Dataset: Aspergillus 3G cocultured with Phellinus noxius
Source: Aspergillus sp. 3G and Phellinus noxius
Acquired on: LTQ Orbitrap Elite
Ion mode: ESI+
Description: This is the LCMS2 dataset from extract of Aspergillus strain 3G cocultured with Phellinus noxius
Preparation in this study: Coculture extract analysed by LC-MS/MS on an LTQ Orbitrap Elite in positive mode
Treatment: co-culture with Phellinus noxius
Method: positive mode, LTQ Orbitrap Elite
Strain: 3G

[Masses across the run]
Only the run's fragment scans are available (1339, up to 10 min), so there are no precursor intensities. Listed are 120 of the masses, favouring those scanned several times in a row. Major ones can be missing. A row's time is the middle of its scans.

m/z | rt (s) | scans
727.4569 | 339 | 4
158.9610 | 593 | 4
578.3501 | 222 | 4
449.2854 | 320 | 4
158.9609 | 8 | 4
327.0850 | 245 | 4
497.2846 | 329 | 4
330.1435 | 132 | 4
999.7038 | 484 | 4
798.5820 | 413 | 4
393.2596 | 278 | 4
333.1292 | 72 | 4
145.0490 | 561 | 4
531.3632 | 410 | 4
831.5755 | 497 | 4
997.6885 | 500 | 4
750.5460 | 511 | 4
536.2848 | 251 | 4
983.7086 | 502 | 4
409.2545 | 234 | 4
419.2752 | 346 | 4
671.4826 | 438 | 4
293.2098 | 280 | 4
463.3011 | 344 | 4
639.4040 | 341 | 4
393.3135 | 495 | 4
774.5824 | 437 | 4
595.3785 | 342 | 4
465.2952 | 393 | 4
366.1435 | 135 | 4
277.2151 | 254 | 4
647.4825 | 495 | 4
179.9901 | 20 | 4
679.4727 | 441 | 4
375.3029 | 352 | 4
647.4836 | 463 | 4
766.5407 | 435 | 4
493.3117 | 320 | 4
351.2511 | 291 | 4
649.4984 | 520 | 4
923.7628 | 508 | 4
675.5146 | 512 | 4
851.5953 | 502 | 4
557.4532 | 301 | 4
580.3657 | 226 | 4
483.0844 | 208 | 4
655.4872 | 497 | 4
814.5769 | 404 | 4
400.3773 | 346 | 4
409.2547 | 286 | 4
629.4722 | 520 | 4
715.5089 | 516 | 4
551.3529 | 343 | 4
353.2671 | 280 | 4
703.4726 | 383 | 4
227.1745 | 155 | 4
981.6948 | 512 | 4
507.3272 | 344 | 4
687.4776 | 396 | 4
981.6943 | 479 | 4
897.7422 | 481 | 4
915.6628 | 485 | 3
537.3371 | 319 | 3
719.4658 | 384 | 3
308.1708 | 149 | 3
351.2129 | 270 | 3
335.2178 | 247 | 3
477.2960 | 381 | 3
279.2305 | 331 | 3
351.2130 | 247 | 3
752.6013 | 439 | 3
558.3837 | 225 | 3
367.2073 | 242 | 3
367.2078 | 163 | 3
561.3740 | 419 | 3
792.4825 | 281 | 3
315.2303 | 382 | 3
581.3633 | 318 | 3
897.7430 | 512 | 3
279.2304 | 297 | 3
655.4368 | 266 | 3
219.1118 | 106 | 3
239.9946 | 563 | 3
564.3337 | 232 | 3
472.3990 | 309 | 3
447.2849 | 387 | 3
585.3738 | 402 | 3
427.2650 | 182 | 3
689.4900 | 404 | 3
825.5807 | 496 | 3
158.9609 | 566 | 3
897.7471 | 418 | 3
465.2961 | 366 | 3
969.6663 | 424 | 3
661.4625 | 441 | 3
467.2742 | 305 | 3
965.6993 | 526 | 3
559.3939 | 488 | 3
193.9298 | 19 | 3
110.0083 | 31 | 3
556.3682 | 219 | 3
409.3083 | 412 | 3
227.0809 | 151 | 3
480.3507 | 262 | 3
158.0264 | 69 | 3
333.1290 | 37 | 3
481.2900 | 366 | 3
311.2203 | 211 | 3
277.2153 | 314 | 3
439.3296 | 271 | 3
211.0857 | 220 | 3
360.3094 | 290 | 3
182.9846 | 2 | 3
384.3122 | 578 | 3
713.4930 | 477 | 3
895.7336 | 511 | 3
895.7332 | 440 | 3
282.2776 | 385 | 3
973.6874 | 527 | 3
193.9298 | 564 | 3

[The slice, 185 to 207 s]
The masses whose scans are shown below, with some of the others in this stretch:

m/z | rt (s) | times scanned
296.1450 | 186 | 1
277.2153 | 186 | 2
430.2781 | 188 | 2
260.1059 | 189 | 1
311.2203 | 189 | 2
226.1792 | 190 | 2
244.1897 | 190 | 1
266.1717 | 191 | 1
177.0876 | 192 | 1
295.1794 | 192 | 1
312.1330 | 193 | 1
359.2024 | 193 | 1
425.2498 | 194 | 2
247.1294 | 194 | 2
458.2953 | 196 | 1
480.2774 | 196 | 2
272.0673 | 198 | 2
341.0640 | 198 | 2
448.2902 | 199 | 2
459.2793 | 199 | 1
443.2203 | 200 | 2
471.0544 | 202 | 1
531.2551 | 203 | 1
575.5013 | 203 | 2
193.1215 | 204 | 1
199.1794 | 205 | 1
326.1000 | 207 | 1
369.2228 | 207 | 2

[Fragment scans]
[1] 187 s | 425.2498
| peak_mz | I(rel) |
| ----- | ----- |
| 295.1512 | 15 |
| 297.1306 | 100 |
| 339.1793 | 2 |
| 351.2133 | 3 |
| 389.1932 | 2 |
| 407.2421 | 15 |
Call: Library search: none. Ranked ion formulas (unconfirmed): C21H38NaO7+, score 0.13.

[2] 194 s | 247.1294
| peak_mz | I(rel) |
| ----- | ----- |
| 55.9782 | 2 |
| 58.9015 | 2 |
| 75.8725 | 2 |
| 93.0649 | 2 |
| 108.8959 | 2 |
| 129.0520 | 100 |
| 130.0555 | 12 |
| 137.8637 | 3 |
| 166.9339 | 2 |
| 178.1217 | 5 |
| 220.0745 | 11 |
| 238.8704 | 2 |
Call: Likely formula C13H20O3 ([M+Na]+, ion C13H20NaO3+). Class: Benzene and substituted derivatives.
Peaks:
  m/z 129.0520 C4H10NaO3+

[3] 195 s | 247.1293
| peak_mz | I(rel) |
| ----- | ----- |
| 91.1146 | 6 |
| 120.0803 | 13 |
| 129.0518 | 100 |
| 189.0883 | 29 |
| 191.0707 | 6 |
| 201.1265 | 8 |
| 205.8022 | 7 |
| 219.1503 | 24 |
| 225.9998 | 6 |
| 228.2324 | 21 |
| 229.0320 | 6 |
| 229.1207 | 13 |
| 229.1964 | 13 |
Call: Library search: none. No confident formula. Precursor loses H2O to 229.1207.

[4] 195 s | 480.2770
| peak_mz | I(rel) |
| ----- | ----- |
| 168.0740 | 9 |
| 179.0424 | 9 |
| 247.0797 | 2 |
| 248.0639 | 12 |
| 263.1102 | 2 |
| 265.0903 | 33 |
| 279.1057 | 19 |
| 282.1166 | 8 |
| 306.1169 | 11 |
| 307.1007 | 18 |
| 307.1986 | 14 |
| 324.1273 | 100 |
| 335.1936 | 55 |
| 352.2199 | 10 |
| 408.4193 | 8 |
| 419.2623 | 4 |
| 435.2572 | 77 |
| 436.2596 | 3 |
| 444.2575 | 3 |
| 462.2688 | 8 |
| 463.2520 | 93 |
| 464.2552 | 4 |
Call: [M+Na]+ of C21H39N5O6; probably Penicimutalide G, CCCCCCCCCC(O)CC(=O)NC(CC(N)=O)C(=O)NC(CCC(N)=O)C(N)=O or a near isomer. Class: Carboxylic acids and derivatives.
Peaks:
  m/z 463.2520 C21H36N4NaO6+ loss of NH3
  m/z 462.2688 C21H37N5NaO5+ loss of H2O
  m/z 435.2572 C20H36N4NaO5+ loss of CH3NO
  m/z 352.2199 C16H31N3NaO4+
  m/z 335.1936 C16H28N2NaO4+
  m/z 324.1273 C11H19N5NaO5+
  m/z 307.1986 C15H28N2NaO3+
  m/z 307.1007 C11H16N4NaO5+
  m/z 306.1169 C11H17N5NaO4+
  m/z 282.1166 C9H17N5NaO4+
  m/z 279.1057 C10H16N4NaO4+
  m/z 265.0903 C9H14N4NaO4+
  m/z 248.0639 C9H11N3NaO4+
  m/z 179.0424 C6H8N2NaO3+
  m/z 168.0740 C5H11N3NaO2+

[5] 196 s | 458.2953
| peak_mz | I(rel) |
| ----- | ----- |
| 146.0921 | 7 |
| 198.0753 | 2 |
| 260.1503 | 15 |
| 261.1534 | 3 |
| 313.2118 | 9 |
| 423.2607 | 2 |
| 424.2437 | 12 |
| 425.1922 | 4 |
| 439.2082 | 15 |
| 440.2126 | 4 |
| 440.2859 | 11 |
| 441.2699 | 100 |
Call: Comes out with scan 4, and the two masses fit one molecule, C21H39N5O6, as [M+Na]+ there and [M+H]+ here. So this ion is probably C21H40N5O6+.
Peaks:
  m/z 441.2699 C21H37N4O6+ loss of NH3
  m/z 440.2859 C21H38N5O5+ loss of H2O
  m/z 313.2118 C16H29N2O4+
  m/z 146.0921 C5H12N3O2+

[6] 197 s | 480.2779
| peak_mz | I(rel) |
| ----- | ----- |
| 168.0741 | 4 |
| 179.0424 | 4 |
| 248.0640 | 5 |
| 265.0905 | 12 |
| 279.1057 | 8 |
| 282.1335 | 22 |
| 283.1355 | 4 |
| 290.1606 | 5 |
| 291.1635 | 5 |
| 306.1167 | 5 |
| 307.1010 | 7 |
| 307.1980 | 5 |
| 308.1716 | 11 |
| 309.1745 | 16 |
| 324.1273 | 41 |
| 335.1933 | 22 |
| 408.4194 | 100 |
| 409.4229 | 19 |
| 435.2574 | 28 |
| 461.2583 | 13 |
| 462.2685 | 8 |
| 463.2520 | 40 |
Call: Ion formula C21H39N5NaO6+; adduct and structure open. Class: Carboxylic acids and derivatives. This scan alone may not settle the call.
Peaks:
  m/z 463.2520 C21H36N4NaO6+ loss of NH3
  m/z 462.2685 C21H37N5NaO5+ loss of H2O
  m/z 435.2574 C20H36N4NaO5+ loss of CH3NO
  m/z 335.1933 C16H28N2NaO4+
  m/z 324.1273 C11H19N5NaO5+
  m/z 308.1716 C14H22N5O3+
  m/z 307.1010 C11H16N4NaO5+
  m/z 306.1167 C11H17N5NaO4+
  m/z 291.1635 C9H24N4NaO5+
  m/z 282.1335 C14H20NO5+
  m/z 279.1057 C10H16N4NaO4+
  m/z 265.0905 C9H14N4NaO4+
  m/z 248.0640 C9H11N3NaO4+
  m/z 168.0741 C5H11N3NaO2+

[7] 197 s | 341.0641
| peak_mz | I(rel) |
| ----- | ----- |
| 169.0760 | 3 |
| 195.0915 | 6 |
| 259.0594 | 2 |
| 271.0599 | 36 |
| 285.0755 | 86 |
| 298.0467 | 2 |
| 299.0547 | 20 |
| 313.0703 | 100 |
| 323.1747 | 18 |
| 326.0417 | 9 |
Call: Likely formula C18H12O7 ([M+H]+, ion C18H13O7+).
Peaks:
  m/z 313.0703 C17H13O6+ loss of CO
  m/z 299.0547 C16H11O6+ loss of C2H2O
  m/z 285.0755 C16H13O5+ loss of C2O2
  m/z 271.0599 C15H11O5+ loss of C3H2O2
Structure candidates for C18H12O7 [M+H]+, most likely first:
  O=C1C=C(O)Cc2c1c(O)c1c(O)c3c(cc1c2O)OC1OC=CC31: 10%
  COc1ccc(O)c2c(=O)c3c(O)cc4c(c3oc12)C1C=COC1O4: 7%
  COc1cc2c(c3oc4c(O)ccc(O)c4c(=O)c13)C1C=COC1O2: 4%
  something else: 79%

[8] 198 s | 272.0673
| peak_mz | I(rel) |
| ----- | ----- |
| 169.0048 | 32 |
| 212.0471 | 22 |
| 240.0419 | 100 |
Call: Likely formula C12H14ClNO4 ([M+H]+, ion C12H15ClNO4+).
Peaks:
  m/z 240.0419 C11H11ClNO3+ loss of CH4O
  m/z 212.0471 C10H11ClNO2+ loss of C2H4O2
  m/z 169.0048 C8H6ClO2+

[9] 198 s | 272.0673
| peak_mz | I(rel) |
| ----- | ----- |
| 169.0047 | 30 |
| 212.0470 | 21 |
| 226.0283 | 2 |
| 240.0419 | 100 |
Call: Likely formula C12H14ClNO4 ([M+H]+, ion C12H15ClNO4+).
Peaks:
  m/z 240.0419 C11H11ClNO3+ loss of CH4O
  m/z 212.0470 C10H11ClNO2+ loss of C2H4O2
  m/z 169.0047 C8H6ClO2+

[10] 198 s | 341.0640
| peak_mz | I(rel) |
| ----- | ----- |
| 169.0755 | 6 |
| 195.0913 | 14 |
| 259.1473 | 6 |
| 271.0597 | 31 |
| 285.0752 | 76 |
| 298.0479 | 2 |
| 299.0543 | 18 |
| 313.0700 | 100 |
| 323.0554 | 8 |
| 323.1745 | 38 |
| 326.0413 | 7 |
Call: Likely formula C18H12O7 ([M+H]+, ion C18H13O7+).
Peaks:
  m/z 323.0554 C18H11O6+ loss of H2O
  m/z 313.0700 C17H13O6+ loss of CO
  m/z 299.0543 C16H11O6+ loss of C2H2O
  m/z 285.0752 C16H13O5+ loss of C2O2
  m/z 271.0597 C15H11O5+ loss of C3H2O2
Structure candidates for C18H12O7 [M+H]+, most likely first:
  O=C1C=C(O)Cc2c1c(O)c1c(O)c3c(cc1c2O)OC1OC=CC31: 10%
  COc1ccc(O)c2c(=O)c3c(O)cc4c(c3oc12)C1C=COC1O4: 7%
  COc1cc2c(c3oc4c(O)ccc(O)c4c(=O)c13)C1C=COC1O2: 4%
  something else: 79%

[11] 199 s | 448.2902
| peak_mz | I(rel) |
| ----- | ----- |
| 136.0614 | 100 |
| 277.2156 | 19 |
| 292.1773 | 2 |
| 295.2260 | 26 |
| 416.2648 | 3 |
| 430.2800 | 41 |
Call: Likely formula C23H37N5O4 ([M+H]+, ion C23H38N5O4+).
Peaks:
  m/z 430.2800 C23H36N5O3+ loss of H2O
  m/z 295.2260 C18H31O3+
  m/z 277.2156 C18H29O2+
  m/z 136.0614 C5H6N5+

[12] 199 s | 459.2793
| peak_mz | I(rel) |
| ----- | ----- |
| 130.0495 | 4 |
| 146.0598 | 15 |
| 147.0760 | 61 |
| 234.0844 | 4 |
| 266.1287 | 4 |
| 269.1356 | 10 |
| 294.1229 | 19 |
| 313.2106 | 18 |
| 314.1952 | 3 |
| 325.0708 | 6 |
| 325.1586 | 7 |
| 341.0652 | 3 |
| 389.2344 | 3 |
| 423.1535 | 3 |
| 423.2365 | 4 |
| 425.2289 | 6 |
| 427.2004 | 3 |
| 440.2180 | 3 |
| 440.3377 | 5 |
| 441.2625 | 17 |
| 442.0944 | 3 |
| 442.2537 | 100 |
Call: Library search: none. Ranked ion formulas (unconfirmed): C21H39N4O7+, score 0.77. Assuming C21H39N4O7+: peaks explained: 442.2537 C21H36N3O7+, 313.2106 C16H29N2O4+, 147.0760 C5H11N2O3+, 146.0598 C9H8NO+. Precursor loses NH3 to 442.2537.

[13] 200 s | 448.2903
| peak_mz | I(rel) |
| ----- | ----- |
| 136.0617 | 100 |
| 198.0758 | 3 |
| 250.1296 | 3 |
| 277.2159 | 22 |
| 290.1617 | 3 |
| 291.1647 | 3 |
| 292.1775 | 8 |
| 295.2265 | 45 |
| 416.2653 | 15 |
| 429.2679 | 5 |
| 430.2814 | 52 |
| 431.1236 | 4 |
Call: Likely formula C23H37N5O4 ([M+H]+, ion C23H38N5O4+).
Peaks:
  m/z 430.2814 C23H36N5O3+ loss of H2O
  m/z 416.2653 C22H34N5O3+ loss of CH4O
  m/z 295.2265 C18H31O3+
  m/z 277.2159 C18H29O2+
  m/z 136.0617 C5H6N5+

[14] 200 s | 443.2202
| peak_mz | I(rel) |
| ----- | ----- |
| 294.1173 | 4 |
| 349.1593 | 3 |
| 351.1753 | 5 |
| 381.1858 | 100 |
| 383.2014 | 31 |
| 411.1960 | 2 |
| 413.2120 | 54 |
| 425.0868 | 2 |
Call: Best ion formula, uncertain: C16H32N6NaO7+.
Peaks:
  m/z 413.2120 C15H30N6NaO6+ loss of CH2O
  m/z 383.2014 C14H28N6NaO5+ loss of C2H4O2
  m/z 381.1858 C14H26N6NaO5+ loss of C2H6O2
  m/z 351.1753 C13H24N6NaO4+ loss of C3H8O3
  m/z 294.1173 C10H17N5NaO4+

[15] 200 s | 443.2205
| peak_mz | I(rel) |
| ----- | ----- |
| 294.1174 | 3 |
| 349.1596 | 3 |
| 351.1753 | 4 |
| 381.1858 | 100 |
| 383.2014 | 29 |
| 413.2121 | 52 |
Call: Best ion formula, uncertain: C16H32N6NaO7+.
Peaks:
  m/z 413.2121 C15H30N6NaO6+ loss of CH2O
  m/z 383.2014 C14H28N6NaO5+ loss of C2H4O2
  m/z 381.1858 C14H26N6NaO5+ loss of C2H6O2
  m/z 351.1753 C13H24N6NaO4+ loss of C3H8O3

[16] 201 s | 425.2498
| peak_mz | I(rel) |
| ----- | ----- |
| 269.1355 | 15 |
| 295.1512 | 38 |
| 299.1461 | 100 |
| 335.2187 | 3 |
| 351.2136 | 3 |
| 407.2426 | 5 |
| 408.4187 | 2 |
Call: Best ion formula, uncertain: C21H38NaO7+.
Peaks:
  m/z 299.1461 C13H24NaO6+
  m/z 295.1512 C14H24NaO5+
  m/z 269.1355 C12H22NaO5+

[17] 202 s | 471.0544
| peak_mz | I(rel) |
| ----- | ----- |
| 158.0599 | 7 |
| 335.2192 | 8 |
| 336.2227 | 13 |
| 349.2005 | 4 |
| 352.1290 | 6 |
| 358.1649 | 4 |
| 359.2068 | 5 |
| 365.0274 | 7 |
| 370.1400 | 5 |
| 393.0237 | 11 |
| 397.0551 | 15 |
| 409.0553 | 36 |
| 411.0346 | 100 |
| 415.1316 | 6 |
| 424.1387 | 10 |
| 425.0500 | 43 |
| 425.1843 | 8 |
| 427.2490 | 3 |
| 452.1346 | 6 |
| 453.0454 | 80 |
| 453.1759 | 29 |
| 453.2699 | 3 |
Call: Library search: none. Ranked ion formulas (unconfirmed): C22H15O12+, score 0.75. Assuming C22H15O12+: fragment formulas: 453.0454 C22H13O11+, 425.0500 C21H13O10+, 411.0346 C20H11O10+, 409.0553 C21H13O9+, 397.0551 C20H13O9+. Precursor loses H2O to 453.0454, CH2O2 to 425.0500, C2H4O2 to 411.0346, C2H2O3 to 397.0551.

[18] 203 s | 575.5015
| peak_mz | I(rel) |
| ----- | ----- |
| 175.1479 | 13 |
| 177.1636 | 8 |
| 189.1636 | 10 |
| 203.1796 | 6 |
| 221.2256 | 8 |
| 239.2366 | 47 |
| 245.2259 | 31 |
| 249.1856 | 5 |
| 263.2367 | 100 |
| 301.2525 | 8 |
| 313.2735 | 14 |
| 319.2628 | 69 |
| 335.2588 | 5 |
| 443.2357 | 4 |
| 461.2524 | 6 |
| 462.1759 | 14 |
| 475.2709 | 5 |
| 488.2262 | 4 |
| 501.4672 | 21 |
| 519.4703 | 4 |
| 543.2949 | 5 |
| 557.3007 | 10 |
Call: Best ion formula, uncertain: C37H67O4+.
Peaks:
  m/z 501.4672 C34H61O2+ loss of C3H6O2
  m/z 319.2628 C21H35O2+
  m/z 313.2735 C19H37O3+
  m/z 301.2525 C21H33O+
  m/z 263.2367 C18H31O+
  m/z 245.2259 C18H29+
  m/z 239.2366 C16H31O+
  m/z 221.2256 C16H29+
  m/z 203.1796 C15H23+
  m/z 189.1636 C14H21+
  m/z 177.1636 C13H21+
  m/z 175.1479 C13H19+

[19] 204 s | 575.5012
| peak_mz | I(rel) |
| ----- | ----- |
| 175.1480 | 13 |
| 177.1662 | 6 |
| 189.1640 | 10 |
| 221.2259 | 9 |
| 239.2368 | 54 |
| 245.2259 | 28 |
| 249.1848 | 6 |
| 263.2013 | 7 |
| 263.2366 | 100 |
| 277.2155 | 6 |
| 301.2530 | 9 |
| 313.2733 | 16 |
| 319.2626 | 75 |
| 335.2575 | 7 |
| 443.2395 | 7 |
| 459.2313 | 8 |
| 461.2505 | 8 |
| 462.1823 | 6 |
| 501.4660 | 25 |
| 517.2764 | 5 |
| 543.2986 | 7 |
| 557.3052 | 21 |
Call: Best ion formula, uncertain: C37H67O4+.
Peaks:
  m/z 501.4660 C34H61O2+ loss of C3H6O2
  m/z 335.2575 C21H35O3+
  m/z 319.2626 C21H35O2+
  m/z 313.2733 C19H37O3+
  m/z 301.2530 C21H33O+
  m/z 277.2155 C18H29O2+
  m/z 263.2366 C18H31O+
  m/z 249.1848 C16H25O2+
  m/z 245.2259 C18H29+
  m/z 239.2368 C16H31O+
  m/z 221.2259 C16H29+
  m/z 189.1640 C14H21+
  m/z 175.1480 C13H19+

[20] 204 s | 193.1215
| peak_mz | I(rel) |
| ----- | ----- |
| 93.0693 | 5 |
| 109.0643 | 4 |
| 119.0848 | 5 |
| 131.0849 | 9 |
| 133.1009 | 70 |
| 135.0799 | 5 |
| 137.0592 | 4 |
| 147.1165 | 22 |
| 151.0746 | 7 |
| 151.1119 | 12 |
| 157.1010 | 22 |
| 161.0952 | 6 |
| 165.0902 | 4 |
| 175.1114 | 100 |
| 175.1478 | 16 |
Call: Ion formula C12H17O2+; adduct and structure open.
Peaks:
  m/z 175.1114 C12H15O+ loss of H2O
  m/z 161.0952 C11H13O+ loss of CH4O
  m/z 157.1010 C12H13+ loss of 2 H2O
  m/z 151.1119 C10H15O+ loss of C2H2O
  m/z 151.0746 C9H11O2+ loss of C3H6
  m/z 147.1165 C11H15+ loss of CH2O2
  m/z 135.0799 C9H11O+ loss of C3H6O
  m/z 133.1009 C10H13+ loss of C2H4O2
  m/z 131.0849 C10H11+ loss of C2H6O2
  m/z 119.0848 C9H11+ loss of C3H6O2
  m/z 109.0643 C7H9O+ loss of C5H8O
  m/z 93.0693 C7H9+

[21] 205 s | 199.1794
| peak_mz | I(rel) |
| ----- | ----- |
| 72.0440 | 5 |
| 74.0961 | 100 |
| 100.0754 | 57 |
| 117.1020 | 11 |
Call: Likely formula C11H22N2O ([M+H]+, ion C11H23N2O+). Class: Organic carbonic acids and derivatives.
Peaks:
  m/z 117.1020 C5H13N2O+ loss of C6H10
  m/z 100.0754 C5H10NO+ loss of C6H13N
  m/z 74.0961 C4H12N+
  m/z 72.0440 C3H6NO+
Structure candidates for C11H22N2O [M+H]+, most likely first:
  3-cyclohexyl-1,1-diethylurea, CCN(CC)C(=O)NC1CCCCC1: 48%
  1-butyl-3-cyclohexylurea, CCCCNC(=O)NC1CCCCC1: 4%
  something else: 48%

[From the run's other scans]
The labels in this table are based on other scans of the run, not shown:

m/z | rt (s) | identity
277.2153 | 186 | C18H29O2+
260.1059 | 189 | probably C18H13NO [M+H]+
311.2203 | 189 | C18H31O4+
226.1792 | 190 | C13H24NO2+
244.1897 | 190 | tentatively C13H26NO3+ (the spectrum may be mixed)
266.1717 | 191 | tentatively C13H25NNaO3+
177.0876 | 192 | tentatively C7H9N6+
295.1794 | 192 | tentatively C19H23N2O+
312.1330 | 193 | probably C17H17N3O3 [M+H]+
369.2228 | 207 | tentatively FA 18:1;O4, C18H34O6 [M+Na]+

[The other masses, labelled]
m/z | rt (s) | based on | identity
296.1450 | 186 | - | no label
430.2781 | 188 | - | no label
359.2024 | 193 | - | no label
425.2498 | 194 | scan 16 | tentatively C21H38NaO7+
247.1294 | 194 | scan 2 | probably C13H20O3 [M+Na]+
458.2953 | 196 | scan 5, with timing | probably [M+H]+ of the molecule that gives 480.2774 (likely Penicimutalide G or an isomer)
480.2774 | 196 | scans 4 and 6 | likely Penicimutalide G or an isomer, C21H39N5O6 [M+Na]+
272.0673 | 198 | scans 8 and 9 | probably C12H14ClNO4 [M+H]+
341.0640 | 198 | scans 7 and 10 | probably C18H12O7 [M+H]+
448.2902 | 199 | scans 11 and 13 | probably C23H37N5O4 [M+H]+
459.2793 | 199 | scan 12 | no label
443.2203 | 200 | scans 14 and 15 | tentatively C16H32N6NaO7+
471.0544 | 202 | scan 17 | no label
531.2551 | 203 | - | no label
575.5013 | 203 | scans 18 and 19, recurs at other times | tentatively C37H67O4+ (perhaps background, or a peak's tail)
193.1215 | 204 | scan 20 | C12H17O2+
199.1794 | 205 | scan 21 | probably C11H22N2O [M+H]+
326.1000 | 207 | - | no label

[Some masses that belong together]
- At 196 s, 2 masses probably come from one molecule, likely Penicimutalide G or an isomer (C21H39N5O6): 480.2774 [M+Na]+ and 458.2953 [M+H]+.